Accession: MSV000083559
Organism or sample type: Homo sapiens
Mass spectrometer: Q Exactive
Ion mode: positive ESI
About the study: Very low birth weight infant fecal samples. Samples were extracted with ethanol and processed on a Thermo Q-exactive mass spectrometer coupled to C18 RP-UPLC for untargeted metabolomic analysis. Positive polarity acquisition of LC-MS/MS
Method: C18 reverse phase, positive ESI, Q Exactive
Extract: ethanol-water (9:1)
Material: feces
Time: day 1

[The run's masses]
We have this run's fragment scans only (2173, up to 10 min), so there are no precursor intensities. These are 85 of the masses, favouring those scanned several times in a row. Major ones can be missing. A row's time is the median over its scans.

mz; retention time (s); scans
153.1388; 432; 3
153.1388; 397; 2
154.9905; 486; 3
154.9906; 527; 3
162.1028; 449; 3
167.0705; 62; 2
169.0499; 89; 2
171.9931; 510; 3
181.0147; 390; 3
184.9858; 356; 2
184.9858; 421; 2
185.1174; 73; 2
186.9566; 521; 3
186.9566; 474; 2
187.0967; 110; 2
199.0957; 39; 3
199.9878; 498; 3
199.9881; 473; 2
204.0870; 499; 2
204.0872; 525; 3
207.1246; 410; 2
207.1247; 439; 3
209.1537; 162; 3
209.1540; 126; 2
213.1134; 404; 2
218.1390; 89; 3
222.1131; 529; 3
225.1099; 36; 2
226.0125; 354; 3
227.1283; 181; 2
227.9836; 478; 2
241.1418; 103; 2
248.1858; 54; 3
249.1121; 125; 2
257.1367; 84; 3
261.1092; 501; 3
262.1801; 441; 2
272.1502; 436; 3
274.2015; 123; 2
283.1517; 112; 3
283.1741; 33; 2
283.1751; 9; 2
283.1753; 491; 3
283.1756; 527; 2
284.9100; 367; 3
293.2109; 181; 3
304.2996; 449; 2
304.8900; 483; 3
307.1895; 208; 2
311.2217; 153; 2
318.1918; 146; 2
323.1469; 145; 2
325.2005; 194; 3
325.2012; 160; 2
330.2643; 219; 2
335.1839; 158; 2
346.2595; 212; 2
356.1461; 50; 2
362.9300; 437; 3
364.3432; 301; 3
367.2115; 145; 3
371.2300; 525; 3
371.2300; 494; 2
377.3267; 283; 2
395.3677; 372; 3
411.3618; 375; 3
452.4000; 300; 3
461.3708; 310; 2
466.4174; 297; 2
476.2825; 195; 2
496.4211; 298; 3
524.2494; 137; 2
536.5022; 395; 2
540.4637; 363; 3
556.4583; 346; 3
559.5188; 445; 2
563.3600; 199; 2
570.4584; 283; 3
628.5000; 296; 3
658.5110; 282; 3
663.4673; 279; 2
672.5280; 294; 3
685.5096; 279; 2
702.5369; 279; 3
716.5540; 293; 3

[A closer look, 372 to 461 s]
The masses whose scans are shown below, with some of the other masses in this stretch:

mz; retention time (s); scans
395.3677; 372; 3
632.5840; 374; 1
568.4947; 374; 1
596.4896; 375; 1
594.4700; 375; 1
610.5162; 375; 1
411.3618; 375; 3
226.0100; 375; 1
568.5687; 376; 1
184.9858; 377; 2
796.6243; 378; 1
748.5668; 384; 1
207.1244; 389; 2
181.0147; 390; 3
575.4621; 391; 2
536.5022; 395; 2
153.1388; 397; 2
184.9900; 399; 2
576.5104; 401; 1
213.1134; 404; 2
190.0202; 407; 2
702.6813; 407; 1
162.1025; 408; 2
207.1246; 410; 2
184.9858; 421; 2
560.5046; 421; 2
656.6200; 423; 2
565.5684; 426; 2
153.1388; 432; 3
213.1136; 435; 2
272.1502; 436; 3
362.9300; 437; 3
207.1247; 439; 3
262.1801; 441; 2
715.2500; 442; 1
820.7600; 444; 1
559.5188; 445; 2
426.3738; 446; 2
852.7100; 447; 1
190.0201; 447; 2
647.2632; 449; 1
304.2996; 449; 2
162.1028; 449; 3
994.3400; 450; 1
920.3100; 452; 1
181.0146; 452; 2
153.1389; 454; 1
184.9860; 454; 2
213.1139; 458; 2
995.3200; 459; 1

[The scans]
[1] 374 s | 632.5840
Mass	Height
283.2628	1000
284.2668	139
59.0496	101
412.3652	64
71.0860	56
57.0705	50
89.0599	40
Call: Ion formula probably C37H78NO6+.
Peak assignments: 57.0705: C4H9+; 59.0496: C3H7O+; 71.0860: C5H11+; 283.2628: C18H35O2+
Possible structures for C37H74O6 [M+NH4]+ (probability): CCCCCCCCCCCCCCCC(=O)OCCOCCOCCOCCOCCCCCCCCCCCCC: 0.27; none of these: 0.73

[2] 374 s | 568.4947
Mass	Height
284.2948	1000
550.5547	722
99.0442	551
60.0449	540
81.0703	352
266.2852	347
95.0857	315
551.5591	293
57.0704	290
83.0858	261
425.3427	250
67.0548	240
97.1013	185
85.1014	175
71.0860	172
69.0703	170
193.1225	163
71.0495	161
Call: Small ions: 97.1013 C7H13+, 95.0857 C7H11+, 85.1014 C6H13+, 83.0858 C6H11+, 81.0703 C6H9+, 71.0860 C5H11+, 71.0495 C4H7O+, 69.0703 C5H9+, 67.0548 C5H7+, 60.0449 C2H6NO+, 57.0704 C4H9+.

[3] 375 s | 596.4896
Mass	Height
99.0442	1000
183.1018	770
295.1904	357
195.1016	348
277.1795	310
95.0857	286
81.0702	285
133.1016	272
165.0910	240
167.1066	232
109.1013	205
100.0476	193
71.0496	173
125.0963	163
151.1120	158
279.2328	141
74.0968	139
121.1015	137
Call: Likely formula C35H62O6 ([M+NH4]+, ion C35H66NO6+). A better scan would help confirm this.
Peak assignments: 71.0496: C4H7O+; 81.0702: C6H9+; 95.0857: C7H11+; 99.0442: C5H7O2+; 109.1013: C8H13+; 121.1015: C9H13+; 125.0963: C8H13O+; 133.1016: C10H13+; 151.1120: C10H15O+; 165.0910: C10H13O2+; 167.1066: C10H15O2+; 183.1018: C10H15O3+; 195.1016: C11H15O3+; 277.1795: C17H25O3+; 279.2328: C18H31O2+; 295.1904: C17H27O4+

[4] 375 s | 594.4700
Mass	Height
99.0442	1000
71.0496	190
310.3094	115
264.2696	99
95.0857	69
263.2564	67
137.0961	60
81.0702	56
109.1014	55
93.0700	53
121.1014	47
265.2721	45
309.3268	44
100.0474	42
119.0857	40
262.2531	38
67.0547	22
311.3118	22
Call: Small ions: 109.1014 C8H13+, 95.0857 C7H11+, 93.0700 C7H9+, 81.0702 C6H9+, 71.0496 C4H7O+.

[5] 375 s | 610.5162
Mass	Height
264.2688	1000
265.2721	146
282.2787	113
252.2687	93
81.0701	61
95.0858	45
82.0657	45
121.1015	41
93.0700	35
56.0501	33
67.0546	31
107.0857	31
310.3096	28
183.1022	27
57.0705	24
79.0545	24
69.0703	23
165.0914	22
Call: Tentatively the lipid Cer 40:7;O2 (C40H67NO3, [M+H]+). A better scan would help confirm this.
Peak assignments: 81.0701: C6H9+; 82.0657: C5H8N+; 95.0858: C7H11+; 121.1015: C9H13+; 252.2687: C17H34N+; 264.2688: C18H34N+; 282.2787: C18H36NO+

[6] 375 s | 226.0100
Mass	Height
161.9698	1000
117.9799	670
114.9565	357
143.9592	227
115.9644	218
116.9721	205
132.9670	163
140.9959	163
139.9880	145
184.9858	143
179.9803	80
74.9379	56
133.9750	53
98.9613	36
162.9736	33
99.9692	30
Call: Reads as inorganic or metal-containing ion.

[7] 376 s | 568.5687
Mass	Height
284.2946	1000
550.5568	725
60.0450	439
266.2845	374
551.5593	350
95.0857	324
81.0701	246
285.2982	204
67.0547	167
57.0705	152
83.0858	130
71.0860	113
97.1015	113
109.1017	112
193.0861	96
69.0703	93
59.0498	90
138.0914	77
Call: Probably Cer 36:0;O2, C36H73NO3, as [M+H]+.
Peak assignments: 57.0705: C4H9+; 59.0498: C3H7O+; 60.0450: C2H6NO+; 67.0547: C5H7+; 69.0703: C5H9+; 71.0860: C5H11+; 81.0701: C6H9+; 83.0858: C6H11+; 95.0857: C7H11+; 97.1015: C7H13+; 109.1017: C8H13+; 138.0914: C8H12NO+; 266.2845: C18H36N+; 284.2946: C18H38NO+; 550.5568: C36H72NO2+ (loss of H2O)

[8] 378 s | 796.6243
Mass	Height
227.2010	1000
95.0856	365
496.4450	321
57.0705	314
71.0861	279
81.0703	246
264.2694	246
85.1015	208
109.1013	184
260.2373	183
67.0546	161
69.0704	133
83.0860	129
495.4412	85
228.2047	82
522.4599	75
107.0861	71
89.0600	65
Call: Small ions: 109.1013 C8H13+, 107.0861 C8H11+, 95.0856 C7H11+, 89.0600 C4H9O2+, 85.1015 C6H13+, 83.0860 C6H11+, 81.0703 C6H9+, 71.0861 C5H11+, 69.0704 C5H9+, 67.0546 C5H7+, 57.0705 C4H9+.

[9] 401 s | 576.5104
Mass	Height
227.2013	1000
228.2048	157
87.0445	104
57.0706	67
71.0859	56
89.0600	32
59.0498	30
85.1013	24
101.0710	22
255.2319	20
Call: Tentative formulas, best first: C35H66N3O3+ 0.45. Small ions: 87.0445 C4H7O2+, 71.0859 C5H11+, 57.0706 C4H9+.

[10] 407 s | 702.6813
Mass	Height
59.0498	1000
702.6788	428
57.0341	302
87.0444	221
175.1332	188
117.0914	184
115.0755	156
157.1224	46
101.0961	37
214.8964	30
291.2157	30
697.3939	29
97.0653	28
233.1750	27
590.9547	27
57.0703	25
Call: Small ions: 117.0914 C6H13O2+, 87.0444 C4H7O2+, 59.0498 C3H7O+, 57.0341 C3H5O+.

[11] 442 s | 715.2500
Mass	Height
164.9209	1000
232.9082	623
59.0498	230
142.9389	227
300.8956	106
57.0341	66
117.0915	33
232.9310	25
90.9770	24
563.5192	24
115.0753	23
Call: Small ions: 59.0498 C3H7O+, 57.0341 C3H5O+.

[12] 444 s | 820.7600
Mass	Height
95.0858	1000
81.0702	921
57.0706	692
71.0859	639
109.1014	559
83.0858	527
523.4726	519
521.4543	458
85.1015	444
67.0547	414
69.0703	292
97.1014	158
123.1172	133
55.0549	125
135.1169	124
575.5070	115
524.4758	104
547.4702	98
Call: Small ions: 135.1169 C10H15+, 123.1172 C9H15+, 109.1014 C8H13+, 97.1014 C7H13+, 95.0858 C7H11+, 85.1015 C6H13+, 83.0858 C6H11+, 81.0702 C6H9+, 71.0859 C5H11+, 69.0703 C5H9+, 67.0547 C5H7+, 57.0706 C4H9+, 55.0549 C4H7+.

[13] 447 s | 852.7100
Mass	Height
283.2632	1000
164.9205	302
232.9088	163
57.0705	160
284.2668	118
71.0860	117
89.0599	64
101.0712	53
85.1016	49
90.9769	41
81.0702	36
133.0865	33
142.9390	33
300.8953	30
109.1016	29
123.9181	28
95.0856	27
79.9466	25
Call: Small ions: 101.0712 C4H9N2O+, 89.0599 C4H9O2+, 71.0860 C5H11+, 57.0705 C4H9+.

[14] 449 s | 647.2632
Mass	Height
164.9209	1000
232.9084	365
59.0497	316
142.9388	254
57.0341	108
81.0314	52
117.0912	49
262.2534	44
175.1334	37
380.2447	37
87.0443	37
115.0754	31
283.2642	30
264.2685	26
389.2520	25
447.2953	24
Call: Small ions: 59.0497 C3H7O+, 57.0341 C3H5O+.

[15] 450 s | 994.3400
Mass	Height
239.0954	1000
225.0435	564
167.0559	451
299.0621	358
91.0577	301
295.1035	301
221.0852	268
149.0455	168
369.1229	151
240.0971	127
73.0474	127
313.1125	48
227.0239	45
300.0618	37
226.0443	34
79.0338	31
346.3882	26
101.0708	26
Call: Reads as siloxane background ion.

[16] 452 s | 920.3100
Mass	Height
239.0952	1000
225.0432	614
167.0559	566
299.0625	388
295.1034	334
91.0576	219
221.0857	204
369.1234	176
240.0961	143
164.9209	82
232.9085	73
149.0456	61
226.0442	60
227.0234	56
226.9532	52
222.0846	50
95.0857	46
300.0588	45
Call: Reads as siloxane background ion.

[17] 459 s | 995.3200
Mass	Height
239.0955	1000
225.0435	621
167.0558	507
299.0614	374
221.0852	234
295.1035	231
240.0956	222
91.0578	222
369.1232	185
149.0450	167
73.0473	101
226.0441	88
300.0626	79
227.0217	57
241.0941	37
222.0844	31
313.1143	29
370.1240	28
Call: Reads as siloxane background ion.

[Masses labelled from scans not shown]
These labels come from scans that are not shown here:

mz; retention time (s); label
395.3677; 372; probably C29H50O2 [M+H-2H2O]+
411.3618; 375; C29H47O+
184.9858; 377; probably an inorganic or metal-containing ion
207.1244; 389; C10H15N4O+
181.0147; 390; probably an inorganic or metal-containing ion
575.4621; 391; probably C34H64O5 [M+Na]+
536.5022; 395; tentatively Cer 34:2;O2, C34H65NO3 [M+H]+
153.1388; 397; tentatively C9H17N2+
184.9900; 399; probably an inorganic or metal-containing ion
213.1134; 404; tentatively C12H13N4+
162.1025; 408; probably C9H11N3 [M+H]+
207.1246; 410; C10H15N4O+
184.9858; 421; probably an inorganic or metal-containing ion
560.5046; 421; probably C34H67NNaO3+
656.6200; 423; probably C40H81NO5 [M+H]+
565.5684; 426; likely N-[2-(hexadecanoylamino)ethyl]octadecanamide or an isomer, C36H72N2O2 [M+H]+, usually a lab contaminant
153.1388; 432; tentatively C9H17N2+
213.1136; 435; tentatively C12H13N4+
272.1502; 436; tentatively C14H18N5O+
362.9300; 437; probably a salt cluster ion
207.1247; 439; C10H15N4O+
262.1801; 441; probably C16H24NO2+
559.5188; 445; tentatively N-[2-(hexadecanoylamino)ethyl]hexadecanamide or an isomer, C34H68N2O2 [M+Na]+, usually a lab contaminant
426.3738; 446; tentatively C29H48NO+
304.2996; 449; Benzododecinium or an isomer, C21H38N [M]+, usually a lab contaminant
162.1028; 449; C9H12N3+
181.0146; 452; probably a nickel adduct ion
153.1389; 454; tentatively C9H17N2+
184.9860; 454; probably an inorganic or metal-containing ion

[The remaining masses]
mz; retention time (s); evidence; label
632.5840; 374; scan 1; tentatively C37H78NO6+
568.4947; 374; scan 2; unknown
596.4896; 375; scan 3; probably C35H62O6 [M+NH4]+
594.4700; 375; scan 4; unknown
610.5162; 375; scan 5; tentatively Cer 40:7;O2, C40H67NO3 [M+H]+
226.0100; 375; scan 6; probably an inorganic or metal-containing ion
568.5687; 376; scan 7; likely Cer 36:0;O2, C36H73NO3 [M+H]+
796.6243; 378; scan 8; unknown
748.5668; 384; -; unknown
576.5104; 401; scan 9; unknown
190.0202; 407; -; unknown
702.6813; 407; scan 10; unknown
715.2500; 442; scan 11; unknown
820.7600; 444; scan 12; unknown
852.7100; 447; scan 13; unknown
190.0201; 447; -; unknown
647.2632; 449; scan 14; unknown
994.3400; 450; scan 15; probably a siloxane background ion
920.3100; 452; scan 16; probably a siloxane background ion
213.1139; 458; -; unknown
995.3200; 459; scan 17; probably a siloxane background ion